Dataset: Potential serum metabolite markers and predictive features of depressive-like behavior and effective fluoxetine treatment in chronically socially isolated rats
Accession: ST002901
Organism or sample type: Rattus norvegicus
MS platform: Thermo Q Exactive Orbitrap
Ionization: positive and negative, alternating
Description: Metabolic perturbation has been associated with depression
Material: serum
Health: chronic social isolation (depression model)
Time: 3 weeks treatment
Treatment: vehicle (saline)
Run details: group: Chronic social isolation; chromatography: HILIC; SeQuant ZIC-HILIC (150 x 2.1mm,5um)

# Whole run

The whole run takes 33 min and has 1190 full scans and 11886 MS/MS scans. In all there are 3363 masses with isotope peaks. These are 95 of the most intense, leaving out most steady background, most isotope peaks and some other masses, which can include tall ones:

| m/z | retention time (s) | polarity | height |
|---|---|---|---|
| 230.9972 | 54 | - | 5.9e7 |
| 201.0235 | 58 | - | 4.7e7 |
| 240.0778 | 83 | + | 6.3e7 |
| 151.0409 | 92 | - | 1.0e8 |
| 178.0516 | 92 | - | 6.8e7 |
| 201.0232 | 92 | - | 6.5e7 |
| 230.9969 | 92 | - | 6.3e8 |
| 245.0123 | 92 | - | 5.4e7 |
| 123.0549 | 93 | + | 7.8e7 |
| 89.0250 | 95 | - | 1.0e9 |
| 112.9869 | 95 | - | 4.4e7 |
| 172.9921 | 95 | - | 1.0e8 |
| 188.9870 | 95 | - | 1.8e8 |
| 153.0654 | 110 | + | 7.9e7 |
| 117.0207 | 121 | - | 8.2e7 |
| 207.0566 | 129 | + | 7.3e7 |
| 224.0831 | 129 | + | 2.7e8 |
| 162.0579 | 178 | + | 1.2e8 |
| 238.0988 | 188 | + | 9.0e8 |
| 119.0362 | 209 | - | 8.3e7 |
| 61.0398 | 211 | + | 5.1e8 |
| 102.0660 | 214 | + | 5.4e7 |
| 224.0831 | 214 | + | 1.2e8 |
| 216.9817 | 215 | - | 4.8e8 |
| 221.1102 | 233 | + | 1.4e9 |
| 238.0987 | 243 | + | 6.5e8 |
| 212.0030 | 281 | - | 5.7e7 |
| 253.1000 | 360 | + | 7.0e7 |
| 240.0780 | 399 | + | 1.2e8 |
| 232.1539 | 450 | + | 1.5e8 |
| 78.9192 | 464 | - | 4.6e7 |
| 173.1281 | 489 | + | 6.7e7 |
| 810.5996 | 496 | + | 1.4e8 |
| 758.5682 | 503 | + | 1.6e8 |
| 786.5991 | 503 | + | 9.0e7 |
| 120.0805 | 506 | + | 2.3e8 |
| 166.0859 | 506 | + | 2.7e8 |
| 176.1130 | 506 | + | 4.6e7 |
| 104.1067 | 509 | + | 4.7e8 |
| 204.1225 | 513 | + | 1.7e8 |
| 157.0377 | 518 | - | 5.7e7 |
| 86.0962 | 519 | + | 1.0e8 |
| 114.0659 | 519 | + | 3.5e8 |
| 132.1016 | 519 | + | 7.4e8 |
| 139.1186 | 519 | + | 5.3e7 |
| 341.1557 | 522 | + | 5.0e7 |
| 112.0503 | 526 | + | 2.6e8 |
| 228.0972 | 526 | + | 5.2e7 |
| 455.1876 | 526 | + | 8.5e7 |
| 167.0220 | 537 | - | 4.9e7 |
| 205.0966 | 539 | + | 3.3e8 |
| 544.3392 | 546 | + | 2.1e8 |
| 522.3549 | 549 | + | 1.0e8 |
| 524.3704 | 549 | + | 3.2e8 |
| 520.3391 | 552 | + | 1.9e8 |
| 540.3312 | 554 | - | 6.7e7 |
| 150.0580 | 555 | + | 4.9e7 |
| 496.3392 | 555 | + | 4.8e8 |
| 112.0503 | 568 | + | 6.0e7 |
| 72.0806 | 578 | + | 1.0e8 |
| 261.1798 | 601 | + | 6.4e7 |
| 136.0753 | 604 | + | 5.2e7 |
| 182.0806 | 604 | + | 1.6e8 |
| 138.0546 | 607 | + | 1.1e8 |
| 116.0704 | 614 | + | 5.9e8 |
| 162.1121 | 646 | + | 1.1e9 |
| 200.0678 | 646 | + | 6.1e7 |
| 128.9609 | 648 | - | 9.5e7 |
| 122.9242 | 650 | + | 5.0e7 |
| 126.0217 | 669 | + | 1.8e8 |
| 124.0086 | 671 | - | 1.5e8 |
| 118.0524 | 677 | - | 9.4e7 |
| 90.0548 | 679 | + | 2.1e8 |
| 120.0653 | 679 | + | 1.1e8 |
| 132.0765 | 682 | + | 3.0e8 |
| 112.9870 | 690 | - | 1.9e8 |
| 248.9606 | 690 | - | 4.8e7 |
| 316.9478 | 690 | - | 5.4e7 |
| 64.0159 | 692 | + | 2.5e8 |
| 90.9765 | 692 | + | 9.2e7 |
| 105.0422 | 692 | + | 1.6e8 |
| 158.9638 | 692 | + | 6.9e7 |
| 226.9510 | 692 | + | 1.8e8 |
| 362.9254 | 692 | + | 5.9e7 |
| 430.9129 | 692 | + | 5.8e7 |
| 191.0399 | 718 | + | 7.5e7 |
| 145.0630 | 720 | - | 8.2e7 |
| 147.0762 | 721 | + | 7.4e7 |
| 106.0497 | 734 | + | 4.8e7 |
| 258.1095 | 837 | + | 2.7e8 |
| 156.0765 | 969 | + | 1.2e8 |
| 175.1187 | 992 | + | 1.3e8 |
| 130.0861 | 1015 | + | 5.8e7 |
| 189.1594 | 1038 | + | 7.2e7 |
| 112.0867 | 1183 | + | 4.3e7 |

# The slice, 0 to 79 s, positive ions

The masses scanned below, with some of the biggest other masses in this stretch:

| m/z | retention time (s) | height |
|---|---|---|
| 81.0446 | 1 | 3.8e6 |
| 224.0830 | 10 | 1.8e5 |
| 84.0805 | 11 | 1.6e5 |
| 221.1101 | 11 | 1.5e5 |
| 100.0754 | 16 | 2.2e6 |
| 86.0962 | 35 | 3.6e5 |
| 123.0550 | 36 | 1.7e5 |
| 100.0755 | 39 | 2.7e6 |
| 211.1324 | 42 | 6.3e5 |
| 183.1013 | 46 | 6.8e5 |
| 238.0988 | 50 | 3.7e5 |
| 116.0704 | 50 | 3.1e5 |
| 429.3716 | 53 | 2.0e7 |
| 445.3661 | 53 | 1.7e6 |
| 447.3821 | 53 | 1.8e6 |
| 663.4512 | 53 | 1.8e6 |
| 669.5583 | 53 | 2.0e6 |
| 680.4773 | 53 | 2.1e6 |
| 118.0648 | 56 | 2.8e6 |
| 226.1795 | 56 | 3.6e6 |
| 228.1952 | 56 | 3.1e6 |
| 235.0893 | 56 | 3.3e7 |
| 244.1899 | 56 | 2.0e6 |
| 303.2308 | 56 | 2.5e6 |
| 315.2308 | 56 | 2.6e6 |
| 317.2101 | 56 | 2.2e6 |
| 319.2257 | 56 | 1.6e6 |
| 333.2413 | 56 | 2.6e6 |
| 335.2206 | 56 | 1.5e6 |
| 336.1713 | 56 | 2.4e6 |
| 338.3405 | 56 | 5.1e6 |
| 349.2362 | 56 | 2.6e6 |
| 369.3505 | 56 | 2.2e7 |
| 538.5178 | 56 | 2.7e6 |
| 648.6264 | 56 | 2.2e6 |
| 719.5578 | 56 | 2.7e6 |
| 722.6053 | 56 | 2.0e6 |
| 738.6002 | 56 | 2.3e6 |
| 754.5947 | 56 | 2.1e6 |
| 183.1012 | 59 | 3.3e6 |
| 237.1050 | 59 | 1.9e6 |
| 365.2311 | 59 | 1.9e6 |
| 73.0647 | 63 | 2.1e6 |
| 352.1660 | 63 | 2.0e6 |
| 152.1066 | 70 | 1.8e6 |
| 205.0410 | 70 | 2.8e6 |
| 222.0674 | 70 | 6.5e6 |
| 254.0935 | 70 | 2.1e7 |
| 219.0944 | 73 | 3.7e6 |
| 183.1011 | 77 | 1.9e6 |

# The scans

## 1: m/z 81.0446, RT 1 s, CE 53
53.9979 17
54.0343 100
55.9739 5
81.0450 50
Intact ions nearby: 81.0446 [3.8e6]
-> Ion C4H5N2+, likely [M+H]+ of C4H4N2; structure open. Confidence 0.83.
Candidates for C4H4N2 [M+H]+, with the chance of each:
  Pyrimidine, c1cncnc1 (37%)
  Pyrazine, c1cnccn1 (26%)
  Pyridazine, c1ccnnc1 (8%)
  none of these (29%)
Annotated peaks:
  m/z 54.0343 C3H4N+
  m/z 81.0450 C4H5N2+ (precursor)

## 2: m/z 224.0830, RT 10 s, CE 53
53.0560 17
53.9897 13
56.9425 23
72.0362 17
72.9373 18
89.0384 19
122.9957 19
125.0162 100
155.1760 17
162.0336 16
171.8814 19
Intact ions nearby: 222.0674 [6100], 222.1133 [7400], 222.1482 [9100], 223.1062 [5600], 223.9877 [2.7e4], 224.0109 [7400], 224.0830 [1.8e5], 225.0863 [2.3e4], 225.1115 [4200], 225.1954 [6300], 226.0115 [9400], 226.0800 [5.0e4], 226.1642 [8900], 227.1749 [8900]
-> Tentative composition C12H15ClNO+. A better scan would help confirm this. Some main peaks are unassigned, so the spectrum may be mixed.

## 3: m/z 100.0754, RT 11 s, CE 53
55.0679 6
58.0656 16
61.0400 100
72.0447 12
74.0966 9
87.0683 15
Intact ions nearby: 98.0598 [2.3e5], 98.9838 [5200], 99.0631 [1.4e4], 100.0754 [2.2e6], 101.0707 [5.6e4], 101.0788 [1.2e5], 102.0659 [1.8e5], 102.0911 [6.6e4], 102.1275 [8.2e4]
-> The ion is C5H10NO+. Some main peaks are unassigned, so the spectrum may be mixed.

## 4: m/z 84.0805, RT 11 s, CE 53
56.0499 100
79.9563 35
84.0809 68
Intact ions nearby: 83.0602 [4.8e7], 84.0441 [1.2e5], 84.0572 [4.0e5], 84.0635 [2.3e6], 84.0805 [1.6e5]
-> The ion is C5H10N+. A better scan would help confirm this. Confidence 0.97. The spectrum may be mixed.
Annotated peaks:
  m/z 56.0499 C3H6N+
  m/z 84.0809 C5H10N+ (precursor)

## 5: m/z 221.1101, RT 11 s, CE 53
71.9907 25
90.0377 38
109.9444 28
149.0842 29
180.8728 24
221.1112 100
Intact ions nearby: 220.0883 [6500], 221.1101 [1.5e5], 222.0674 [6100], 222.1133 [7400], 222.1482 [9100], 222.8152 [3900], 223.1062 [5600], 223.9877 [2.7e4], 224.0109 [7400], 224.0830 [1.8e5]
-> Likely Xylazine, Cc1cccc(C)c1NC1=NCCCS1 (C12H16N2S, [M+H]+).

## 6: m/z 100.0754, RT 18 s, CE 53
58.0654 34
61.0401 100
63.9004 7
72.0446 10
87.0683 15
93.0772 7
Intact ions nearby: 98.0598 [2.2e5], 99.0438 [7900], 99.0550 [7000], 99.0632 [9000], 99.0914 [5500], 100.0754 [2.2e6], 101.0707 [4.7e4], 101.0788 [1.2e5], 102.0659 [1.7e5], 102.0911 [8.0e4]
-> The ion is C5H10NO+. Some main peaks are unassigned, so the spectrum may be mixed.

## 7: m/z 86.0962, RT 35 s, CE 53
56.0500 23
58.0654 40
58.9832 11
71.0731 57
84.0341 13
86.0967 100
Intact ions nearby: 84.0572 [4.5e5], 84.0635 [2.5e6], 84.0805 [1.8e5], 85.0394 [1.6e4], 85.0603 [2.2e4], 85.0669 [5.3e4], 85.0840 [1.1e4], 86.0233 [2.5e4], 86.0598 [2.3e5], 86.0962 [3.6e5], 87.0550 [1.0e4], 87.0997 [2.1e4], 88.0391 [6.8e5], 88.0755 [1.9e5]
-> The ion is C5H12N+. Confidence 1.00. Likely class: Organonitrogen compounds.
Annotated peaks:
  m/z 56.0500 C3H6N+
  m/z 58.0654 C3H8N+
  m/z 86.0967 C5H12N+ (precursor)

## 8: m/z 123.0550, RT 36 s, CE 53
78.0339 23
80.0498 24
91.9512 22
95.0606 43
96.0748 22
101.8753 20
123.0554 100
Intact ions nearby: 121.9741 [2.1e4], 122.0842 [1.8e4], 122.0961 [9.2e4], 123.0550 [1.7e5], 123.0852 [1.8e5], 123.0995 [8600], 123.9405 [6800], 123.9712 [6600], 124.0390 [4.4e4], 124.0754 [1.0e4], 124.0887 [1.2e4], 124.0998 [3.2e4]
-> Ion C6H7N2O+, likely [M+H]+ of C6H6N2O; structure open. Confidence 0.92.
Candidates for C6H6N2O [M+H]+, with the chance of each:
  Nicotinamide, NC(=O)c1cccnc1 (5%)
  2-amino-4-iminocyclohexa-2,5-dien-1-one, N=C1C=CC(=O)C(N)=C1 (5%)
  Isonicotinamide, NC(=O)c1ccncc1 (5%)
  4,5-dihydro-1H-pyrrolo[3,4-b]pyrrol-6-one, O=C1NCc2cc[nH]c21 (3%)
  none of these (82%)
Annotated peaks:
  m/z 78.0339 C5H4N+
  m/z 80.0498 C5H6N+
  m/z 95.0606 C5H7N2+
  m/z 123.0554 C6H7N2O+ (precursor)

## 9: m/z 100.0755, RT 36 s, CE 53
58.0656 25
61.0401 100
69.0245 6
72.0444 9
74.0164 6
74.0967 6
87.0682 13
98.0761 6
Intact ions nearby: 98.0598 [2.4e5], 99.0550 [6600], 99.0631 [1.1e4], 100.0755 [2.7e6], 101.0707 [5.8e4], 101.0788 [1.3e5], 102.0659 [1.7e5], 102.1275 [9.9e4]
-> Ion C5H10NO+, likely [M+H]+ of C5H9NO; structure open. Some main peaks are unassigned, so the spectrum may be mixed.

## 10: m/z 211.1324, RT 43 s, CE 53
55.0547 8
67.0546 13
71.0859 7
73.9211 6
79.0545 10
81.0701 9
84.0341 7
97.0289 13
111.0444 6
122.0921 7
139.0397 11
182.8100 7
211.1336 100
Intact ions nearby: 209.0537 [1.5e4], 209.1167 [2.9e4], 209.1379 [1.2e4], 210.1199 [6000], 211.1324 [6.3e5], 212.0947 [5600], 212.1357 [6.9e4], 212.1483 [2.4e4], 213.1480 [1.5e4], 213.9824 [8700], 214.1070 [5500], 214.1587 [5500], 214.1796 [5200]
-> Ion C12H19O3+, likely [M+H]+ of C12H18O3; structure open. Confidence 0.95. Likely class: Pyrans.
Candidates for C12H18O3 [M+H]+, with the chance of each:
  3-ethyl-4-hydroxy-6-(3-methylbutyl)pyran-2-one, CCc1c(O)cc(CCC(C)C)oc1=O (11%)
  4-hydroxy-6-heptylpyran-2-one, CCCCCCCc1cc(O)cc(=O)o1 (7%)
  CCCCCc1cc(O)c(CC)c(=O)o1 (in silico) (6%)
  Childinin F, CCCCCc1oc(=O)cc(OC)c1C (4%)
  3-hexyl-4-hydroxy-6-methylpyran-2-one, CCCCCCc1c(O)cc(C)oc1=O (3%)
  none of these (69%)
Annotated peaks:
  m/z 55.0547 C4H7+
  m/z 67.0546 C5H7+
  m/z 71.0859 C5H11+
  m/z 79.0545 C6H7+
  m/z 81.0701 C6H9+
  m/z 97.0289 C5H5O2+
  m/z 111.0444 C6H7O2+
  m/z 139.0397 C7H7O3+
  m/z 211.1336 C12H19O3+ (precursor)

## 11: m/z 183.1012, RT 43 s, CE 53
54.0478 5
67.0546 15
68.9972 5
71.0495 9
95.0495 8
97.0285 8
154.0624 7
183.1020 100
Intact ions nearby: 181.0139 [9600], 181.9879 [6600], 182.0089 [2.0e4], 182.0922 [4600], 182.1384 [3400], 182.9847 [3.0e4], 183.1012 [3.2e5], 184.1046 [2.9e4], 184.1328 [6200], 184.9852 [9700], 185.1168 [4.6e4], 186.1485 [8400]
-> The ion is C10H15O3+. Confidence 1.00.
Annotated peaks:
  m/z 67.0546 C5H7+
  m/z 68.9972 C3HO2+
  m/z 71.0495 C4H7O+
  m/z 95.0495 C6H7O+
  m/z 97.0285 C5H5O2+
  m/z 154.0624 C8H10O3+•
  m/z 183.1020 C10H15O3+ (precursor)

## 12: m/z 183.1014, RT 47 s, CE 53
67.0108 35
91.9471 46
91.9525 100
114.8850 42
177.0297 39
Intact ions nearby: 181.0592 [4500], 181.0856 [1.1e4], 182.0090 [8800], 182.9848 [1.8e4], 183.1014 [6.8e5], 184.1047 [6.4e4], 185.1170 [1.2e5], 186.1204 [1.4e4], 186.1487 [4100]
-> Tentative composition C10H15O3+. Some main peaks are unassigned, so the spectrum may be mixed.

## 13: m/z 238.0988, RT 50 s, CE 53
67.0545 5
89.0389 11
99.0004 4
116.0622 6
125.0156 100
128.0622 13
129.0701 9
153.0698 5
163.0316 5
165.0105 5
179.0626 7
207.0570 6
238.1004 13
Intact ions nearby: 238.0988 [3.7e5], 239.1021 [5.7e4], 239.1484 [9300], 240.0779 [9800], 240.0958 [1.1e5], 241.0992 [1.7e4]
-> C13H16ClNO, seen as [M+H]+. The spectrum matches Ketamine, CNC1(c2ccccc2Cl)CCCCC1=O (MSI level 2). A positional isomer or stereoisomer could give the same spectrum. Belongs to Benzenoids / Benzene and substituted derivatives.
Annotated peaks:
  m/z 67.0545 C5H7+
  m/z 89.0389 C7H5+
  m/z 99.0004 C5H4Cl+
  m/z 125.0156 C7H6Cl+ chlorobenzyl
  m/z 128.0622 C10H8+•
  m/z 129.0701 C10H9+
  m/z 163.0316 C10H8Cl+
  m/z 165.0105 C9H6ClO+
  m/z 238.1004 C13H17ClNO+ (precursor)

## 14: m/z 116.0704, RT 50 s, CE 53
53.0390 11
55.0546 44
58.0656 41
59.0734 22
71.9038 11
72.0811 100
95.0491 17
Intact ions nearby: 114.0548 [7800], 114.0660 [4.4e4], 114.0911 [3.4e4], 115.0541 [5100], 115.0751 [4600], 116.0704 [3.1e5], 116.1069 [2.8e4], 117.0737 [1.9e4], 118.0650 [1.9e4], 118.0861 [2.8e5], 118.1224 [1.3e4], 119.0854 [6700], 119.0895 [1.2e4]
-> Ion C5H10NO2+, likely [M+H]+ of C5H9NO2; structure open. Confidence 0.72.
Annotated peaks:
  m/z 53.0390 C4H5+
  m/z 55.0546 C4H7+
  m/z 58.0656 C3H8N+
  m/z 72.0811 C4H10N+

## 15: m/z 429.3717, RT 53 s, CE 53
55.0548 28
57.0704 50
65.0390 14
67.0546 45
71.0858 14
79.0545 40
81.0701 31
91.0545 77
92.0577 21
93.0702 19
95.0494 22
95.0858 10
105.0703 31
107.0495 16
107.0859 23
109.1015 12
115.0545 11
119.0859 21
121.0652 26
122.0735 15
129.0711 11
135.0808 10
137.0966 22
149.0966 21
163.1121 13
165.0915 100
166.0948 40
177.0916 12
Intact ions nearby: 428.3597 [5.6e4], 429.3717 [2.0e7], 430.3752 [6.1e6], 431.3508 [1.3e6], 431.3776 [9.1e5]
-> The ion is C29H49O2+. Confidence 0.97.
Annotated peaks:
  m/z 55.0548 C4H7+
  m/z 57.0704 C4H9+
  m/z 65.0390 C5H5+
  m/z 67.0546 C5H7+
  m/z 71.0858 C5H11+
  m/z 79.0545 C6H7+
  m/z 81.0701 C6H9+
  m/z 91.0545 C7H7+
  m/z 93.0702 C7H9+
  m/z 95.0494 C6H7O+
  m/z 95.0858 C7H11+
  m/z 105.0703 C8H9+
  m/z 107.0495 C7H7O+
  m/z 107.0859 C8H11+
  m/z 109.1015 C8H13+
  m/z 115.0545 C9H7+
  m/z 119.0859 C9H11+
  m/z 121.0652 C8H9O+
  m/z 122.0735 C8H10O+•
  m/z 129.0711 C10H9+
  m/z 135.0808 C9H11O+
  m/z 137.0966 C9H13O+
  m/z 149.0966 C10H13O+
  m/z 163.1121 C11H15O+
  m/z 165.0915 C10H13O2+
  m/z 177.0916 C11H13O2+

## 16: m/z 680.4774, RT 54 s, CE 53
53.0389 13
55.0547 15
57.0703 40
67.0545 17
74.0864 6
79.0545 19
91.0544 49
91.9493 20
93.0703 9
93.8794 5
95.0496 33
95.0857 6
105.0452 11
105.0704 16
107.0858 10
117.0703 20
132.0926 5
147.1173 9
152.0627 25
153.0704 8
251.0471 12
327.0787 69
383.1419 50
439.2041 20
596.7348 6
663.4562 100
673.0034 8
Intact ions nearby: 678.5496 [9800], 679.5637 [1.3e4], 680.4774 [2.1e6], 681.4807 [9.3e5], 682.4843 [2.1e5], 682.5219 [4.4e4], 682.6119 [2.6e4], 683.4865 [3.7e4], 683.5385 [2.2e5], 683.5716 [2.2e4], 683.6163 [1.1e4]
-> The ion is C42H67NO4P+. Confidence 0.92. Likely class: Organic phosphoric acids and derivatives.
Annotated peaks:
  m/z 53.0389 C4H5+
  m/z 55.0547 C4H7+
  m/z 57.0703 C4H9+
  m/z 67.0545 C5H7+
  m/z 79.0545 C6H7+
  m/z 91.0544 C7H7+
  m/z 93.0703 C7H9+
  m/z 95.0496 C6H7O+
  m/z 95.0857 C7H11+
  m/z 105.0704 C8H9+
  m/z 107.0858 C8H11+
  m/z 117.0703 C9H9+
  m/z 147.1173 C11H15+
  m/z 153.0704 C12H9+
  m/z 251.0471 C12H12O4P+
  m/z 327.0787 C18H16O4P+
  m/z 383.1419 C22H24O4P+
  m/z 439.2041 C26H32O4P+
  m/z 663.4562 C42H64O4P+

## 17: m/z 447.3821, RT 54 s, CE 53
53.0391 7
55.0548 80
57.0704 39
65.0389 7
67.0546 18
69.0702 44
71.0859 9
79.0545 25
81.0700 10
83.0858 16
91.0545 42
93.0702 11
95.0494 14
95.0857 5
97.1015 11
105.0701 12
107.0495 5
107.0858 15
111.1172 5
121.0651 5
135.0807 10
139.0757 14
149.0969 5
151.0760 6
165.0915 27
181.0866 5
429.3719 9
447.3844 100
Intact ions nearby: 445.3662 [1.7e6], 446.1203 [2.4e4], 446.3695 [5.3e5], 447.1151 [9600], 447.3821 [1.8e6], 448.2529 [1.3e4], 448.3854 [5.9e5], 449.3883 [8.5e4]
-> The ion is C29H51O3+. Confidence 1.00. Likely class: Prenol lipids.
Annotated peaks:
  m/z 53.0391 C4H5+
  m/z 55.0548 C4H7+
  m/z 57.0704 C4H9+
  m/z 65.0389 C5H5+
  m/z 67.0546 C5H7+
  m/z 69.0702 C5H9+
  m/z 71.0859 C5H11+
  m/z 79.0545 C6H7+
  m/z 81.0700 C6H9+
  m/z 83.0858 C6H11+
  m/z 91.0545 C7H7+
  m/z 93.0702 C7H9+
  m/z 95.0494 C6H7O+
  m/z 95.0857 C7H11+
  m/z 97.1015 C7H13+
  m/z 105.0701 C8H9+
  m/z 107.0495 C7H7O+
  m/z 107.0858 C8H11+
  m/z 111.1172 C8H15+
  m/z 121.0651 C8H9O+
  m/z 135.0807 C9H11O+
  m/z 139.0757 C8H11O2+
  m/z 149.0969 C10H13O+
  m/z 151.0760 C9H11O2+
  m/z 165.0915 C10H13O2+
  m/z 181.0866 C10H13O3+
  m/z 447.3844 C29H51O3+ (precursor)

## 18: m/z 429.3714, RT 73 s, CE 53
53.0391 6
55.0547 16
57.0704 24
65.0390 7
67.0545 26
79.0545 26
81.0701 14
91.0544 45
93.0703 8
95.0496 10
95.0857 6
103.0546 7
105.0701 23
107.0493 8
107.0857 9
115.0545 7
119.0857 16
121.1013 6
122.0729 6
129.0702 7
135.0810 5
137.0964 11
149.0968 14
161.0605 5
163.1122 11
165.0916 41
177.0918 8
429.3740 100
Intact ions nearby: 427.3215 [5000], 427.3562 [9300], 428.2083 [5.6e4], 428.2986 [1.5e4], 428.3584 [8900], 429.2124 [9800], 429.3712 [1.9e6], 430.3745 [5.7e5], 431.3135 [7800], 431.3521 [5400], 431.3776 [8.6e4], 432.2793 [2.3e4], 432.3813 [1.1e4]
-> The ion is C29H49O2+. Confidence 0.97.
Annotated peaks:
  m/z 53.0391 C4H5+
  m/z 55.0547 C4H7+
  m/z 57.0704 C4H9+
  m/z 65.0390 C5H5+
  m/z 67.0545 C5H7+
  m/z 79.0545 C6H7+
  m/z 81.0701 C6H9+
  m/z 91.0544 C7H7+
  m/z 93.0703 C7H9+
  m/z 95.0496 C6H7O+
  m/z 95.0857 C7H11+
  m/z 103.0546 C8H7+
  m/z 105.0701 C8H9+
  m/z 107.0493 C7H7O+
  m/z 107.0857 C8H11+
  m/z 115.0545 C9H7+
  m/z 119.0857 C9H11+
  m/z 121.1013 C9H13+
  m/z 122.0729 C8H10O+•
  m/z 129.0702 C10H9+
  m/z 135.0810 C9H11O+
  m/z 137.0964 C9H13O+
  m/z 149.0968 C10H13O+
  m/z 161.0605 C10H9O2+
  m/z 163.1122 C11H15O+
  m/z 165.0916 C10H13O2+
  m/z 177.0918 C11H13O2+
  m/z 429.3740 C29H49O2+ (precursor)

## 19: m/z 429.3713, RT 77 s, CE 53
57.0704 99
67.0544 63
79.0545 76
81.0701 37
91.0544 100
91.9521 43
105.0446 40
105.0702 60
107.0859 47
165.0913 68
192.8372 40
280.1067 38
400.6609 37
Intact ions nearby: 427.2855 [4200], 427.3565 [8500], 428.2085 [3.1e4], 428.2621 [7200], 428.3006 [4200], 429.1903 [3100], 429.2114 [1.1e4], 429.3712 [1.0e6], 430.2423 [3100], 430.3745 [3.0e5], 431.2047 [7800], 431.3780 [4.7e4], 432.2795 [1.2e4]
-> The ion is C29H49O2+. A better scan would help confirm this. Confidence 0.95.
Candidates for C29H48O2 [M+H]+, with the chance of each:
  Cc1c(C)c2c(c(C)c1O)C=CC(C)(CCCC(C)CCCC(C)CCCC(C)C)O2 (32%)
  CC(=CCC1=C(C)C(=O)C(C)=C(C)C1=O)CCCC(C)CCCC(C)CCCC(C)C (9%)
  none of these (59%)
Annotated peaks:
  m/z 57.0704 C4H9+
  m/z 67.0544 C5H7+
  m/z 79.0545 C6H7+
  m/z 81.0701 C6H9+
  m/z 91.0544 C7H7+
  m/z 105.0702 C8H9+
  m/z 107.0859 C8H11+
  m/z 165.0913 C10H13O2+

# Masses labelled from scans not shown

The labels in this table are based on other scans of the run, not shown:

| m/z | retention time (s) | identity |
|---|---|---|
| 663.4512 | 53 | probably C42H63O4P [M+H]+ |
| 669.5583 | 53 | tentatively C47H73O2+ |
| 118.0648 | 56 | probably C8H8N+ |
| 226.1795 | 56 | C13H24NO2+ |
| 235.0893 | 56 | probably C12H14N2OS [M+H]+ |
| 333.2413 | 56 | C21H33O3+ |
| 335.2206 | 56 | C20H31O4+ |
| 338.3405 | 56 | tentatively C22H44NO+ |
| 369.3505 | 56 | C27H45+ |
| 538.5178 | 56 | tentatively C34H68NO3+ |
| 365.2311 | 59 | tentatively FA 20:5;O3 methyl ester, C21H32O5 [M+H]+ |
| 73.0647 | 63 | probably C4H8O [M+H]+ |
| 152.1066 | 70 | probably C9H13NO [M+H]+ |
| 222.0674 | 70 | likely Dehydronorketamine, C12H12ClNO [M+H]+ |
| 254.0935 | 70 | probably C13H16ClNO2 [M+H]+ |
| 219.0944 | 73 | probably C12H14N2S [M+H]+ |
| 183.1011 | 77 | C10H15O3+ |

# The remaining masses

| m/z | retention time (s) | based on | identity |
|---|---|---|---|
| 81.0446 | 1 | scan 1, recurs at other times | probably C4H4N2 [M+H]+ (perhaps background, or a peak's tail) |
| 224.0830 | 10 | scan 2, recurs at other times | tentatively C12H15ClNO+ (the spectrum may be mixed) (perhaps background, or a peak's tail) |
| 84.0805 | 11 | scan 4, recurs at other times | probably C5H10N+ (the spectrum may be mixed) (perhaps background, or a peak's tail) |
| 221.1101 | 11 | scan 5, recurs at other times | likely Xylazine, C12H16N2S [M+H]+ (perhaps background, or a peak's tail) |
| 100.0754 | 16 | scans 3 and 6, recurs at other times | probably C5H10NO+ (the spectrum may be mixed) (perhaps background, or a peak's tail) |
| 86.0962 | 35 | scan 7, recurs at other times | C5H12N+ (perhaps background, or a peak's tail) |
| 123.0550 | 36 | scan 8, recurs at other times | probably C6H6N2O [M+H]+ (perhaps background, or a peak's tail) |
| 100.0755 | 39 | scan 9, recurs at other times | probably C5H9NO [M+H]+ (the spectrum may be mixed) (perhaps background, or a peak's tail) |
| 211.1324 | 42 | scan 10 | probably C12H18O3 [M+H]+ |
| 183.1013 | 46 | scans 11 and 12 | C10H15O3+ |
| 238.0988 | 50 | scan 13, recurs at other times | putatively Ketamine, C13H16ClNO [M+H]+ (perhaps background, or a peak's tail) |
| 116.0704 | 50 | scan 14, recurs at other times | probably C5H9NO2 [M+H]+ (perhaps background, or a peak's tail) |
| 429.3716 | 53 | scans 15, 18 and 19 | C29H49O2+ |
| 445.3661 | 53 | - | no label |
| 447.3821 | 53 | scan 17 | C29H51O3+ |
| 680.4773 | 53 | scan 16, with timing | probably [M+NH4]+ of the molecule that gives 663.4512 (C42H63O4P) |
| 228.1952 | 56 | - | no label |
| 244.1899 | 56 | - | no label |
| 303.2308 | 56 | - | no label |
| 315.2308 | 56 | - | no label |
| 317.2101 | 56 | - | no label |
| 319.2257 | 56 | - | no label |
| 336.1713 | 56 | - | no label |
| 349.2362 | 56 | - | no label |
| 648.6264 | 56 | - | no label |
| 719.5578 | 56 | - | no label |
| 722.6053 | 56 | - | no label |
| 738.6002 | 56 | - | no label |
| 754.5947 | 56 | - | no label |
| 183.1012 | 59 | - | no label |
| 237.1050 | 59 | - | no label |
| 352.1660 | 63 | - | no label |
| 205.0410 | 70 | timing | probably [M+H-NH3]+ of the molecule that gives 222.0674 (likely Dehydronorketamine) |

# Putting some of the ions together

- At 53 s, 2 masses probably come from one molecule, C42H63O4P: 663.4512 [M+H]+ and 680.4773 [M+NH4]+.
- At 70 s, 2 masses probably come from one molecule, likely Dehydronorketamine (C12H12ClNO): 222.0674 [M+H]+ and 205.0410 [M+H-NH3]+.